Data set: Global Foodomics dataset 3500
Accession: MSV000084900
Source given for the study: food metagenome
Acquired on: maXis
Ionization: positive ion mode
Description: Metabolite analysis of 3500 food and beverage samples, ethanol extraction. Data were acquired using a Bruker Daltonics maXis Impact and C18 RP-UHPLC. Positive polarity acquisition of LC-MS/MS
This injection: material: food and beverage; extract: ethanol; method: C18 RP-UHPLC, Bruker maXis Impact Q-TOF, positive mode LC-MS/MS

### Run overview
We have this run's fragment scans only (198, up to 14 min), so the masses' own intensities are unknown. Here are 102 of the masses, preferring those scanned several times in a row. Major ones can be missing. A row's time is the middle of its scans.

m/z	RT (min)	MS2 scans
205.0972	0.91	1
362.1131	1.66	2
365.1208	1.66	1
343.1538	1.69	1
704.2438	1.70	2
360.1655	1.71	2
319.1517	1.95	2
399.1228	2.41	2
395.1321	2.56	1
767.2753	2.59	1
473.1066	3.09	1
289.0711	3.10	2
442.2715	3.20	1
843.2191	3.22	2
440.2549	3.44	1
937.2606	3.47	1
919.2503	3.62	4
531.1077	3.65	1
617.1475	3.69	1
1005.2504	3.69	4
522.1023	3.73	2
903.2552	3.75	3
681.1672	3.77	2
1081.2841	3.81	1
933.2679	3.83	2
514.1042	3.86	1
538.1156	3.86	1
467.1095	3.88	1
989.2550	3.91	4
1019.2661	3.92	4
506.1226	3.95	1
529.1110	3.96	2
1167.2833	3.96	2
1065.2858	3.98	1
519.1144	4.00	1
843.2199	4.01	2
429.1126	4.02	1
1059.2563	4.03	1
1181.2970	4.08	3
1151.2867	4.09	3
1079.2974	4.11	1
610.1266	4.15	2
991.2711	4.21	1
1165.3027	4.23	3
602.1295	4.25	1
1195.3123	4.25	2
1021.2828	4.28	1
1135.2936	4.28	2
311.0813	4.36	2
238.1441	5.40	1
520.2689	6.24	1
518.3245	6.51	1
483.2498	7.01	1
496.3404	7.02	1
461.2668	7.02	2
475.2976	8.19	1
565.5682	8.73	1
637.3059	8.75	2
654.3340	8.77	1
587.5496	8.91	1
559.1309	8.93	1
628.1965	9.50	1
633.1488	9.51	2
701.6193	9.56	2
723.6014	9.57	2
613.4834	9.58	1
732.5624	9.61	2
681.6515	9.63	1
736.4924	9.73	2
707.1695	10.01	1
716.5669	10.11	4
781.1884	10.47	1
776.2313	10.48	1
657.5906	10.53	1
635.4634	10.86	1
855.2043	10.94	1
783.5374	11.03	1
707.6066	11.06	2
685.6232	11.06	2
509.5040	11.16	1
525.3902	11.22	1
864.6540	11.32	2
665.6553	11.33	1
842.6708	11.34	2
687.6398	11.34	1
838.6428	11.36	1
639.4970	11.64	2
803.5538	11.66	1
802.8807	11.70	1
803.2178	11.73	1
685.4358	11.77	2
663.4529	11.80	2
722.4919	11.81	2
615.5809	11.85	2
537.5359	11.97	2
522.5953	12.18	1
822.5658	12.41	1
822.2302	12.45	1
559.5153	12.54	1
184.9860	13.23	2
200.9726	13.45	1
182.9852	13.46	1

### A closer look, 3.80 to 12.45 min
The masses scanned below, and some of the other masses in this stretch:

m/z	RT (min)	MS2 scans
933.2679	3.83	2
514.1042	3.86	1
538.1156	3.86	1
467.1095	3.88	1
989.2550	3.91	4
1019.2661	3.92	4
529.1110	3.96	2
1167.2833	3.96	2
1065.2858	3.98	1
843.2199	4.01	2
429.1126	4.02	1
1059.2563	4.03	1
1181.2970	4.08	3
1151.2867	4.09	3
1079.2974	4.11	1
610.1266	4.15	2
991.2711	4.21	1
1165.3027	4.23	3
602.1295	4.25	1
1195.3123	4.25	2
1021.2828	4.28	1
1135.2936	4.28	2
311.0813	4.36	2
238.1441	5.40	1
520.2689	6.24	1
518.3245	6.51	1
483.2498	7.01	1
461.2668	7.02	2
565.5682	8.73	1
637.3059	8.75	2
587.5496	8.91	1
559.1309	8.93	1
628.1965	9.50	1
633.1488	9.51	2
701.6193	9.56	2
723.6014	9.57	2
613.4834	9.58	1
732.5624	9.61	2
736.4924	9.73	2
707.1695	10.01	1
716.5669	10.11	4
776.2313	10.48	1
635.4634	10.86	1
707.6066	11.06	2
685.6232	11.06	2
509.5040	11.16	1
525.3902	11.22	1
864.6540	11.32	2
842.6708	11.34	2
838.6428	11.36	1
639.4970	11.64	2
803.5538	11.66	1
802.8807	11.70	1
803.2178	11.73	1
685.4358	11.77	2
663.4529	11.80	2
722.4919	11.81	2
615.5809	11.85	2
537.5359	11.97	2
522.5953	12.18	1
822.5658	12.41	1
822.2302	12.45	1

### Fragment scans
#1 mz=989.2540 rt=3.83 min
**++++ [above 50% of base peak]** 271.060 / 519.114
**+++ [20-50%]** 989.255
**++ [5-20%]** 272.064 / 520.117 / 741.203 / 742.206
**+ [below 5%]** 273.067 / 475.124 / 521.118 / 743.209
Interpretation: The ion is C45H49O25+. Class: Flavonoids.
Peak formulas, by exact mass:
989.255 = precursor
741.203 = C36H37O17+
519.114 = C24H23O13+
271.060 = C15H11O5+
Structure candidates, most likely first:
O=C(O)CC(=O)OCC1OC(Oc2cc(=O)cc3oc(-c4ccc(O)cc4)c(OC4OC(COC(=O)C=Cc5ccc(O)cc5)C(O)C(O)C4OC4OC(CO)C(O)C(O)C4O)cc2-3)C(O)C(O)C1O as [M+H]+: 29%
COc1cc(C=CC(=O)OCC2OC(Oc3cc4c(OC5OC(COC(=O)CC(=O)O)C(O)C(O)C5O)cc(=O)cc-4oc3-c3ccc(O)cc3)C(OC3OCC(O)C(O)C3O)C(O)C2O)ccc1O as [M+H]+: 5%
O=C(O)CC(=O)OCC1OC(Oc2cc(O)cc3[o+]c(-c4ccc(O)cc4)c(OC4OC(CO)C(O)C(O)C4OC4OC(COC(=O)C=Cc5ccc(O)cc5)C(O)C(O)C4O)cc23)C(O)C(O)C1O as [M]+ (in silico): 4%
not listed: 62%

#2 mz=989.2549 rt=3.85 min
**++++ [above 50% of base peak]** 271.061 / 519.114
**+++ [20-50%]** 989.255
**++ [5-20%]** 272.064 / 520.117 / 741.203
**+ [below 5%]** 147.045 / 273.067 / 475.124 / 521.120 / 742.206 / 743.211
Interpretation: The ion is C45H49O25+. Class: Flavonoids.
Peak formulas, by exact mass:
989.255 = precursor
741.203 = C36H37O17+
519.114 = C24H23O13+
271.061 = C15H11O5+
Structure candidates, most likely first:
O=C(O)CC(=O)OCC1OC(Oc2cc(=O)cc3oc(-c4ccc(O)cc4)c(OC4OC(COC(=O)C=Cc5ccc(O)cc5)C(O)C(O)C4OC4OC(CO)C(O)C(O)C4O)cc2-3)C(O)C(O)C1O as [M+H]+: 29%
COc1cc(C=CC(=O)OCC2OC(Oc3cc4c(OC5OC(COC(=O)CC(=O)O)C(O)C(O)C5O)cc(=O)cc-4oc3-c3ccc(O)cc3)C(OC3OCC(O)C(O)C3O)C(O)C2O)ccc1O as [M+H]+: 5%
O=C(O)CC(=O)OCC1OC(Oc2cc(O)cc3[o+]c(-c4ccc(O)cc4)c(OC4OC(CO)C(O)C(O)C4OC4OC(COC(=O)C=Cc5ccc(O)cc5)C(O)C(O)C4O)cc23)C(O)C(O)C1O as [M]+ (in silico): 4%
not listed: 62%

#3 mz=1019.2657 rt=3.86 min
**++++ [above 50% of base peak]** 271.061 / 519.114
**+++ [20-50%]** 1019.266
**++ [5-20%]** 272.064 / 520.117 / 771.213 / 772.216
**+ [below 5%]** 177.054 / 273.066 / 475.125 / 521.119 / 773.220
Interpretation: The ion is C46H51O26+. Class: Flavonoids.
Peak formulas, by exact mass:
1019.266 = precursor
771.213 = C37H39O18+
519.114 = C24H23O13+
271.061 = C15H11O5+

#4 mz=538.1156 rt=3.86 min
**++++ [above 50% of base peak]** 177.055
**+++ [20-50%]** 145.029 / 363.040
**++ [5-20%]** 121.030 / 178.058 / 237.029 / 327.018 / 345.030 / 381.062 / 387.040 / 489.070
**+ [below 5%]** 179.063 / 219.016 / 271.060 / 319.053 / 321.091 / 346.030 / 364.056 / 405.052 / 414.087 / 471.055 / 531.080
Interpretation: Tentative formulas, best first: C18H24N3O16+ 0.23.

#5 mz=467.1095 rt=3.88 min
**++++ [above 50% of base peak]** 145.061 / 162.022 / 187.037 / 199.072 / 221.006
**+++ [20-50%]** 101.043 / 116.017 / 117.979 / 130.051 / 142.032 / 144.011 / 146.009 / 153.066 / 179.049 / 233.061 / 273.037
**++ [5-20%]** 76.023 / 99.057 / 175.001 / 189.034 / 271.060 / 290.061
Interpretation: Fragments with one fitting formula: 145.061 C5H9N2O3+, 130.051 C5H8NO3+. Tentative formulas, best first: C24H23N2O4S2+ 0.08.

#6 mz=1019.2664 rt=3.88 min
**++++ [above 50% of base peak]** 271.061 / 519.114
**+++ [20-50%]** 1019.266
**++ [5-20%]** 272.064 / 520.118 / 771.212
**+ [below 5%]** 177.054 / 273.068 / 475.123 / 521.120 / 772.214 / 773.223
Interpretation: The ion is C46H51O26+. Class: Flavonoids.
Peak formulas, by exact mass:
1019.266 = precursor
771.212 = C37H39O18+
519.114 = C24H23O13+
271.061 = C15H11O5+

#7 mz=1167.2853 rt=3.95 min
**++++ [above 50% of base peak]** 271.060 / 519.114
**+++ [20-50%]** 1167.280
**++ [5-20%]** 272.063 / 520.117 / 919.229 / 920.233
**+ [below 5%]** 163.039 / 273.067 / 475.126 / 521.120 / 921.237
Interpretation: Best ion formula, uncertain: C54H55O29+.
Peak formulas, by exact mass:
1167.280 = precursor
919.229 = C45H43O21+
519.114 = C24H23O13+
271.060 = C15H11O5+
Structure candidates for C54H54O29 [M+H]+, most likely first:
O=C(O)CC(=O)OCC1OC(Oc2cc(=O)cc3oc(-c4ccc(O)cc4)c(OC4OC(COC(=O)C=Cc5ccc(O)c(O)c5)C(O)C(O)C4OC4OC(COC(=O)C=Cc5ccc(O)c(O)c5)C(O)C(O)C4O)cc2-3)C(O)C(O)C1O: 10%
not listed: 90%

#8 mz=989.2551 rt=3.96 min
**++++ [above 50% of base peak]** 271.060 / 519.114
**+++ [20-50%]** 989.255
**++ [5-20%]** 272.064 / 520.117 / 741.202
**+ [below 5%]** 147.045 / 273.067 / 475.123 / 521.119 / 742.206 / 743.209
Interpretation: The ion is C45H49O25+. Class: Flavonoids.
Peak formulas, by exact mass:
989.255 = precursor
741.202 = C36H37O17+
519.114 = C24H23O13+
271.060 = C15H11O5+
Structure candidates, most likely first:
O=C(O)CC(=O)OCC1OC(Oc2cc(=O)cc3oc(-c4ccc(O)cc4)c(OC4OC(COC(=O)C=Cc5ccc(O)cc5)C(O)C(O)C4OC4OC(CO)C(O)C(O)C4O)cc2-3)C(O)C(O)C1O as [M+H]+: 29%
COc1cc(C=CC(=O)OCC2OC(Oc3cc4c(OC5OC(COC(=O)CC(=O)O)C(O)C(O)C5O)cc(=O)cc-4oc3-c3ccc(O)cc3)C(OC3OCC(O)C(O)C3O)C(O)C2O)ccc1O as [M+H]+: 5%
O=C(O)CC(=O)OCC1OC(Oc2cc(O)cc3[o+]c(-c4ccc(O)cc4)c(OC4OC(CO)C(O)C(O)C4OC4OC(COC(=O)C=Cc5ccc(O)cc5)C(O)C(O)C4O)cc23)C(O)C(O)C1O as [M]+ (in silico): 4%
not listed: 62%

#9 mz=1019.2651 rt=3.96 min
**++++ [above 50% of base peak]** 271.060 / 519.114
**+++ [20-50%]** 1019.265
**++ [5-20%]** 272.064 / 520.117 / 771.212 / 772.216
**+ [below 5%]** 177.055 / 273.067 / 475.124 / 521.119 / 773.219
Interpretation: The ion is C46H51O26+. Class: Flavonoids.
Peak formulas, by exact mass:
1019.265 = precursor
771.212 = C37H39O18+
519.114 = C24H23O13+
271.060 = C15H11O5+

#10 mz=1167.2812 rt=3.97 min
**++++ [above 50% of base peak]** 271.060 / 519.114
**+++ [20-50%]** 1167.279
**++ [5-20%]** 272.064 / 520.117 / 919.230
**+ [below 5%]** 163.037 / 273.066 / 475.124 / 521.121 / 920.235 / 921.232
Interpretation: Best ion formula, uncertain: C54H55O29+.
Peak formulas, by exact mass:
1167.279 = precursor
919.230 = C45H43O21+
519.114 = C24H23O13+
271.060 = C15H11O5+
Structure candidates for C54H54O29 [M+H]+, most likely first:
O=C(O)CC(=O)OCC1OC(Oc2cc(=O)cc3oc(-c4ccc(O)cc4)c(OC4OC(COC(=O)C=Cc5ccc(O)c(O)c5)C(O)C(O)C4OC4OC(COC(=O)C=Cc5ccc(O)c(O)c5)C(O)C(O)C4O)cc2-3)C(O)C(O)C1O: 10%
not listed: 90%

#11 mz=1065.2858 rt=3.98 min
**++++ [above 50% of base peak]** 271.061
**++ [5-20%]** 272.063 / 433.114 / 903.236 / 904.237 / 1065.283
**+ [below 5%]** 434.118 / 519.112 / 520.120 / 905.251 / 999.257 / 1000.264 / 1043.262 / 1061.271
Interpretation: Likely formula C51H53O25 ([M]+, ion C51H53O25+). Class: Flavonoids.
Peak formulas, by exact mass:
1065.283 = precursor
903.236 = C45H43O20+
433.114 = C21H21O10+
271.061 = C15H11O5+
Structure candidates for C51H52O25 [M+H]+, most likely first:
O=C(C=Cc1ccc(O)c(O)c1)OCC1OC(OC2C(Oc3cc4c(OC5OC(CO)C(O)C(O)C5O)cc(=O)cc-4oc3-c3ccc(O)cc3)OC(COC(=O)C=Cc3ccc(O)cc3)C(O)C2O)C(O)C(O)C1O: 13%
not listed: 87%

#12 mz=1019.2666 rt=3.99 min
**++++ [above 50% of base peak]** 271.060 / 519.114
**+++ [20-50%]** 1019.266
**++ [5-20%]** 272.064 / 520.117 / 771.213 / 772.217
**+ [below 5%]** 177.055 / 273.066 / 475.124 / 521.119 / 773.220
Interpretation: The ion is C46H51O26+.
Peak formulas, by exact mass:
1019.266 = precursor
771.213 = C37H39O18+
519.114 = C24H23O13+
271.060 = C15H11O5+

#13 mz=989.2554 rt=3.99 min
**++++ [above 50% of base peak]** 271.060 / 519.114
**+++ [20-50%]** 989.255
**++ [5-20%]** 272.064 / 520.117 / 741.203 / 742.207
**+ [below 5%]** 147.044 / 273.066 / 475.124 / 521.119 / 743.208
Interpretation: The ion is C45H49O25+.
Peak formulas, by exact mass:
989.255 = precursor
741.203 = C36H37O17+
519.114 = C24H23O13+
271.060 = C15H11O5+
Structure candidates, most likely first:
O=C(O)CC(=O)OCC1OC(Oc2cc(=O)cc3oc(-c4ccc(O)cc4)c(OC4OC(COC(=O)C=Cc5ccc(O)cc5)C(O)C(O)C4OC4OC(CO)C(O)C(O)C4O)cc2-3)C(O)C(O)C1O as [M+H]+: 29%
COc1cc(C=CC(=O)OCC2OC(Oc3cc4c(OC5OC(COC(=O)CC(=O)O)C(O)C(O)C5O)cc(=O)cc-4oc3-c3ccc(O)cc3)C(OC3OCC(O)C(O)C3O)C(O)C2O)ccc1O as [M+H]+: 5%
O=C(O)CC(=O)OCC1OC(Oc2cc(O)cc3[o+]c(-c4ccc(O)cc4)c(OC4OC(CO)C(O)C(O)C4OC4OC(COC(=O)C=Cc5ccc(O)cc5)C(O)C(O)C4O)cc23)C(O)C(O)C1O as [M]+ (in silico): 4%
not listed: 62%

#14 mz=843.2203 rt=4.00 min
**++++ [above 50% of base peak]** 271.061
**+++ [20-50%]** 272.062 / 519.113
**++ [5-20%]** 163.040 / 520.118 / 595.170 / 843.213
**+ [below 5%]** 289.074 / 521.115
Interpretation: Likely formula C36H42O23 ([M+H]+, ion C36H43O23+).
Peak formulas, by exact mass:
843.213 = precursor
519.113 = C24H23O13+
271.061 = C15H11O5+
163.040 = C9H7O3+

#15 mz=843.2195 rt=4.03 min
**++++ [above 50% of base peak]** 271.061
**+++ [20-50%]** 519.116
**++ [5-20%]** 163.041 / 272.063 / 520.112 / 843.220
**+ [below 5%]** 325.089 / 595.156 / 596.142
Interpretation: Best ion formula, uncertain: C36H43O23+.
Peak formulas, by exact mass:
843.220 = precursor
519.116 = C24H23O13+
271.061 = C15H11O5+

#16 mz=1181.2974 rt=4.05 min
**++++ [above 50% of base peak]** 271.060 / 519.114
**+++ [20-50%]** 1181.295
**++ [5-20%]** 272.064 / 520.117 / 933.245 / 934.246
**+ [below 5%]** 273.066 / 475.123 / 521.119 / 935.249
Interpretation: Likely formula C55H57O29 ([M]+, ion C55H57O29+). Class: Flavonoids.
Peak formulas, by exact mass:
1181.295 = precursor
933.245 = C46H45O21+
519.114 = C24H23O13+
271.060 = C15H11O5+

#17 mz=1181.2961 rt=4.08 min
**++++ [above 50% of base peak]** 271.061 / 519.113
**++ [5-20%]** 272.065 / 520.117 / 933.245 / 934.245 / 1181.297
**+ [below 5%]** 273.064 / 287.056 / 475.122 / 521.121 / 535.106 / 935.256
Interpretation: Likely formula C55H57O29 ([M]+, ion C55H57O29+). Class: Flavonoids.
Peak formulas, by exact mass:
1181.297 = precursor
933.245 = C46H45O21+
519.113 = C24H23O13+
271.061 = C15H11O5+

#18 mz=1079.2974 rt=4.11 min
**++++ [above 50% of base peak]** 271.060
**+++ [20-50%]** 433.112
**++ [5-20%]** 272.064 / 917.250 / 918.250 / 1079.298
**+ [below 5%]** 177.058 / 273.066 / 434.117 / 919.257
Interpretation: [M+H]+ of C52H54O25; a weak lead is COc1cc(C=CC(=O)OCC2OC(OC3C(Oc4cc5c(OC6OC(CO)C(O)C(O)C6O)cc(=O)cc-5oc4-c4ccc(O)cc4)OC(COC(=O)C=Cc4ccc(O)cc4)C(O)C3O)C(O)C(O)C2O)ccc1O or something close to it. Class: Flavonoids.
Peak formulas, by exact mass:
1079.298 = precursor
917.250 = C46H45O20+
433.112 = C21H21O10+
271.060 = C15H11O5+

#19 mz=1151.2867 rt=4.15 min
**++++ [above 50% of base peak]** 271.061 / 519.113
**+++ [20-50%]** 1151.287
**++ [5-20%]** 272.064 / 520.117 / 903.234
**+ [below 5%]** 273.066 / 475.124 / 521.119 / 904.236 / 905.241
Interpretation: Likely formula C54H55O28 ([M]+, ion C54H55O28+). Class: Flavonoids.
Peak formulas, by exact mass:
1151.287 = precursor
903.234 = C45H43O20+
519.113 = C24H23O13+
271.061 = C15H11O5+
Structure candidates for C54H55O28 [M]+, most likely first:
O=C(O)CC(=O)OCC1OC(Oc2cc(O)cc3[o+]c(-c4ccc(O)cc4)c(OC4OC(COC(=O)C=Cc5ccc(O)cc5)C(O)C(O)C4OC4OC(COC(=O)C=Cc5ccc(O)c(O)c5)C(O)C(O)C4O)cc23)C(O)C(O)C1O: 43%
not listed: 57%

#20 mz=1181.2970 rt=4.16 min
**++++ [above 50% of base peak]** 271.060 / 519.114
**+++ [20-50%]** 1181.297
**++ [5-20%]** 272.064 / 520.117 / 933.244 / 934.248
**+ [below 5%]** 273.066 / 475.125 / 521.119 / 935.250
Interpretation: Likely formula C55H57O29 ([M]+, ion C55H57O29+).
Peak formulas, by exact mass:
1181.297 = precursor
933.244 = C46H45O21+
519.114 = C24H23O13+
271.060 = C15H11O5+

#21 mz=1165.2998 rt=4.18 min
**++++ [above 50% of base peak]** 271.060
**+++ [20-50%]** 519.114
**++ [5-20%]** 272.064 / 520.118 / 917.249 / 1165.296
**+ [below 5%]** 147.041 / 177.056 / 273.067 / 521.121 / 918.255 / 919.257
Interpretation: Likely formula C55H57O28 ([M]+, ion C55H57O28+).
Peak formulas, by exact mass:
1165.296 = precursor
917.249 = C46H45O20+
519.114 = C24H23O13+
271.060 = C15H11O5+
Structure candidates, most likely first:
COc1cc(C=CC(=O)OCC2OC(Oc3cc4c(OC5OC(COC(=O)CC(=O)O)C(O)C(O)C5O)cc(O)cc4[o+]c3-c3ccc(O)cc3)C(OC3OC(COC(=O)C=Cc4ccc(O)cc4)C(O)C(O)C3O)C(O)C2O)ccc1O as [M]+: 16%
COc1cc(C=CC(=O)OCC2OC(Oc3cc4c(OC5OC(COC(=O)CC(=O)O)C(O)C(O)C5O)cc(=O)cc-4oc3-c3ccc(O)cc3)C(OC3OCC(O)C(O)C3OC(=O)C=Cc3ccc(O)c(OC)c3)C(O)C2O)ccc1O as [M+H]+: 6%
not listed: 78%

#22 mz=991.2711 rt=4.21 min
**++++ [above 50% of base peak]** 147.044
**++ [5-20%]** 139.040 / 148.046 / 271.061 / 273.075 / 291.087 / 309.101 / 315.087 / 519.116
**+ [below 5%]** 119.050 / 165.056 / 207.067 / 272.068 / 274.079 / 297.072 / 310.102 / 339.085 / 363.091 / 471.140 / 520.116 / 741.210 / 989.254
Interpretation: Likely formula C45H50O25 ([M+H]+, ion C45H51O25+).
Peak formulas, by exact mass:
315.087 = C17H15O6+
291.087 = C15H15O6+
273.075 = C15H13O5+
271.061 = C15H11O5+
147.044 = C9H7O2+
139.040 = C7H7O3+

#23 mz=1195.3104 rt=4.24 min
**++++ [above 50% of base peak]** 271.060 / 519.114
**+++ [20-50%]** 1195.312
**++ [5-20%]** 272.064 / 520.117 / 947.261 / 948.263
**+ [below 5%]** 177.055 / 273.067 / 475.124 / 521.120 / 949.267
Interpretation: The ion is C56H59O29+.
Peak formulas, by exact mass:
1195.312 = precursor
947.261 = C47H47O21+
519.114 = C24H23O13+
271.060 = C15H11O5+
Structure candidates for C56H58O29 [M+H]+, most likely first:
COc1cc(C=CC(=O)OCC2OC(OC3C(Oc4cc5c(OC6OC(COC(=O)CC(=O)O)C(O)C(O)C6O)cc(=O)cc-5oc4-c4ccc(O)cc4)OC(COC(=O)C=Cc4ccc(O)c(OC)c4)C(O)C3O)C(O)C(O)C2O)ccc1O: 28%
COc1cc(C=CC(=O)OCC2OC(Oc3cc4c(OC5OC(COC(=O)CC(=O)O)C(O)C(O)C5O)cc(=O)cc-4oc3-c3ccc(O)cc3)C(OC3OCC(O)C(O)C3OC(=O)C=Cc3cc(OC)c(O)c(OC)c3)C(O)C2O)ccc1O: 23%
not listed: 49%

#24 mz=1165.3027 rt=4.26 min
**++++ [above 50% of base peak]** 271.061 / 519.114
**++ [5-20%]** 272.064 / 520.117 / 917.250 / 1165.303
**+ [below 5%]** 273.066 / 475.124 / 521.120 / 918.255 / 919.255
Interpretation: Likely formula C55H57O28 ([M]+, ion C55H57O28+).
Peak formulas, by exact mass:
1165.303 = precursor
917.250 = C46H45O20+
519.114 = C24H23O13+
271.061 = C15H11O5+
Structure candidates, most likely first:
COc1cc(C=CC(=O)OCC2OC(Oc3cc4c(OC5OC(COC(=O)CC(=O)O)C(O)C(O)C5O)cc(O)cc4[o+]c3-c3ccc(O)cc3)C(OC3OC(COC(=O)C=Cc4ccc(O)cc4)C(O)C(O)C3O)C(O)C2O)ccc1O as [M]+: 16%
COc1cc(C=CC(=O)OCC2OC(Oc3cc4c(OC5OC(COC(=O)CC(=O)O)C(O)C(O)C5O)cc(=O)cc-4oc3-c3ccc(O)cc3)C(OC3OCC(O)C(O)C3OC(=O)C=Cc3ccc(O)c(OC)c3)C(O)C2O)ccc1O as [M+H]+: 6%
not listed: 78%

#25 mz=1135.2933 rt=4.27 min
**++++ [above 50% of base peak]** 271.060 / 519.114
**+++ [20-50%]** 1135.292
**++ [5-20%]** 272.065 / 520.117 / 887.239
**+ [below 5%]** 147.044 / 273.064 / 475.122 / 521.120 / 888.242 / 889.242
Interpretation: [M]+ of C54H55O27; a weak lead is O=C(O)CC(=O)OCC1OC(Oc2cc(O)cc3[o+]c(-c4ccc(O)cc4)c(OC4OC(COC(=O)C=Cc5ccc(O)cc5)C(O)C(O)C4OC4OC(COC(=O)C=Cc5ccc(O)cc5)C(O)C(O)C4O)cc23)C(O)C(O)C1O or something close to it. Class: Flavonoids.
Peak formulas, by exact mass:
1135.292 = precursor
887.239 = C45H43O19+
519.114 = C24H23O13+
271.060 = C15H11O5+

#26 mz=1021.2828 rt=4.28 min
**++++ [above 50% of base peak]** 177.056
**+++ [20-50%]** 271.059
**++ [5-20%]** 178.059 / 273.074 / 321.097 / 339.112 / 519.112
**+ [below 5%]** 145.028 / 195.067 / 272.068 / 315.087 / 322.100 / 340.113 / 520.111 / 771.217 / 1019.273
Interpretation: Best ion formula, uncertain: C46H53O26+.
Peak formulas, by exact mass:
519.112 = C24H23O13+
321.097 = C16H17O7+
315.087 = C17H15O6+
271.059 = C15H11O5+
177.056 = C10H9O3+
145.028 = C9H5O2+

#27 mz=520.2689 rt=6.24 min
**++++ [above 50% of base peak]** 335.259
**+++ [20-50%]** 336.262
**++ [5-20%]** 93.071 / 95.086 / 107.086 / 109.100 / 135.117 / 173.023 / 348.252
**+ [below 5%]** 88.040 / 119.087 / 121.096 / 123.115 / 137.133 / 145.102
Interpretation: The ion is C24H43NO9P+. Class: Glycerophospholipids.
Peak formulas, by exact mass:
335.259 = C21H35O3+
173.023 = C3H10O6P+
135.117 = C10H15+
107.086 = C8H11+
95.086 = C7H11+
93.071 = C7H9+
88.040 = C3H6NO2+

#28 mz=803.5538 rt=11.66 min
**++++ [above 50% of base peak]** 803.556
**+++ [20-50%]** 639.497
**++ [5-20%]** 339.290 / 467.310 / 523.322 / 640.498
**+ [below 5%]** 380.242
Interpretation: Tentatively the lipid PS 36:3 (C42H76NO10P, [M+NH4]+).
Peak formulas, by exact mass:
803.556 = precursor
339.290 = C21H39O3+

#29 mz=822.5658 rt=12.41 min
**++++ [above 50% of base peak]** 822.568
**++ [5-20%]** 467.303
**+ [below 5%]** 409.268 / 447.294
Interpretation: Best ion formula, uncertain: C46H81NO9P+. This ion alone may not settle the call.

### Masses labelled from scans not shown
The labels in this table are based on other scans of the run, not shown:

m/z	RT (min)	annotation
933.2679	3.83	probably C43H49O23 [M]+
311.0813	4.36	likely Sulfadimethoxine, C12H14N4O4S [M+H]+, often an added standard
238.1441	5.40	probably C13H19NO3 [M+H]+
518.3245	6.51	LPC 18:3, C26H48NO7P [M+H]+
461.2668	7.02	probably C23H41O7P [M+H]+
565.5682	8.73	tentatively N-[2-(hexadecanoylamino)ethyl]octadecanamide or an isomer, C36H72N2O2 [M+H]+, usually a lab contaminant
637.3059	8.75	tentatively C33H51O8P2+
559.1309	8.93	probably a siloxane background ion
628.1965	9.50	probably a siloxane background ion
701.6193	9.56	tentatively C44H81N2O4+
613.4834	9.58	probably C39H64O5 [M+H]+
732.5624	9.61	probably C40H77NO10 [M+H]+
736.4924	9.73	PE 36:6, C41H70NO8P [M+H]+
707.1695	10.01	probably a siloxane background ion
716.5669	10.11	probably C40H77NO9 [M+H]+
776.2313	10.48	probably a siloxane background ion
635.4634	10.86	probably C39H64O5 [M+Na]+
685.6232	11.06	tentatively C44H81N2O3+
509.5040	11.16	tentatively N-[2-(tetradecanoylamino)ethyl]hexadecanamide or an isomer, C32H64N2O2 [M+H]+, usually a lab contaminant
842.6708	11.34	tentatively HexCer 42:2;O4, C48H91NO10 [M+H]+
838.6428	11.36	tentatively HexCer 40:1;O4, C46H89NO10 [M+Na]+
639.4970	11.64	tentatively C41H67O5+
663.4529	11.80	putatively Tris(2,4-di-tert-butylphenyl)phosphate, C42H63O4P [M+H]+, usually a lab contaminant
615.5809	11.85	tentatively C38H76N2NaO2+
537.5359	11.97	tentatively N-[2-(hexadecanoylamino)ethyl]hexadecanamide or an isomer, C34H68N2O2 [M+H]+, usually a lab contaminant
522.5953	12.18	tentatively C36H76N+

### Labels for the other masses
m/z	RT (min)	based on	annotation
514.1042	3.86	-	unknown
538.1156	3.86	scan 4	unknown
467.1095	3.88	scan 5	unknown
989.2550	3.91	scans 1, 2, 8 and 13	C45H49O25+
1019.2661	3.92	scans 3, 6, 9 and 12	C46H51O26+
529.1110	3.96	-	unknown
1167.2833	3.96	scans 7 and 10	tentatively C54H55O29+
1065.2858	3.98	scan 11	probably C51H53O25 [M]+
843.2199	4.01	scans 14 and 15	probably C36H42O23 [M+H]+
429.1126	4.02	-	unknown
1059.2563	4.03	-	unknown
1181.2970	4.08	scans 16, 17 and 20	probably C55H57O29 [M]+
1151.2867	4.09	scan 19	probably C54H55O28 [M]+
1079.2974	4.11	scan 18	tentatively COc1cc(C=CC(=O)OCC2OC(OC3C(Oc4cc5c(OC6OC(CO)C(O)C(O)C6O)cc(=O)cc-5oc4-c4ccc(O)cc4)OC(COC(=O)C=Cc4ccc(O)cc4)C(O)C3O)C(O)C(O)C2O)ccc1O or an isomer, C52H54O25 [M+H]+
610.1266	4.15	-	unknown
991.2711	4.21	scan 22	probably C45H50O25 [M+H]+
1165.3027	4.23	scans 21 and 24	probably C55H57O28 [M]+
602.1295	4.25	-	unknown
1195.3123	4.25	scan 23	C56H59O29+
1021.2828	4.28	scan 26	tentatively C46H53O26+
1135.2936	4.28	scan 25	tentatively O=C(O)CC(=O)OCC1OC(Oc2cc(O)cc3[o+]c(-c4ccc(O)cc4)c(OC4OC(COC(=O)C=Cc5ccc(O)cc5)C(O)C(O)C4OC4OC(COC(=O)C=Cc5ccc(O)cc5)C(O)C(O)C4O)cc23)C(O)C(O)C1O or an isomer, C54H55O27 [M]+
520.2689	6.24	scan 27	C24H43NO9P+
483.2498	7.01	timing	probably [M+Na]+ of the molecule that gives 461.2668 (C23H41O7P)
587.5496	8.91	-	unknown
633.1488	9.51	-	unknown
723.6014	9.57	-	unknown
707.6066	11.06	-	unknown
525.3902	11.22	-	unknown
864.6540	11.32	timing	probably [M+Na]+ of the molecule that gives 842.6708 (tentatively HexCer 42:2;O4)
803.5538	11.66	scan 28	tentatively PS 36:3, C42H76NO10P [M+NH4]+
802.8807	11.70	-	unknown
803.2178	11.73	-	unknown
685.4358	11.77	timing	probably [M+Na]+ of the molecule that gives 663.4529 (putatively Tris(2,4-di-tert-butylphenyl)phosphate), usually a lab contaminant
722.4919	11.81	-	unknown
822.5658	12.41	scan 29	tentatively C46H81NO9P+
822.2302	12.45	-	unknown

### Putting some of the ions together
- At 7.02 min, 2 masses probably come from one molecule, C23H41O7P: 461.2668 [M+H]+ and 483.2498 [M+Na]+.
- At 11.34 min, 2 masses probably come from one molecule, tentatively HexCer 42:2;O4 (C48H91NO10): 842.6708 [M+H]+ and 864.6540 [M+Na]+.
- At 11.80 min, 2 masses probably come from one molecule, putatively Tris(2,4-di-tert-butylphenyl)phosphate (C42H63O4P), usually a lab contaminant: 663.4529 [M+H]+ and 685.4358 [M+Na]+.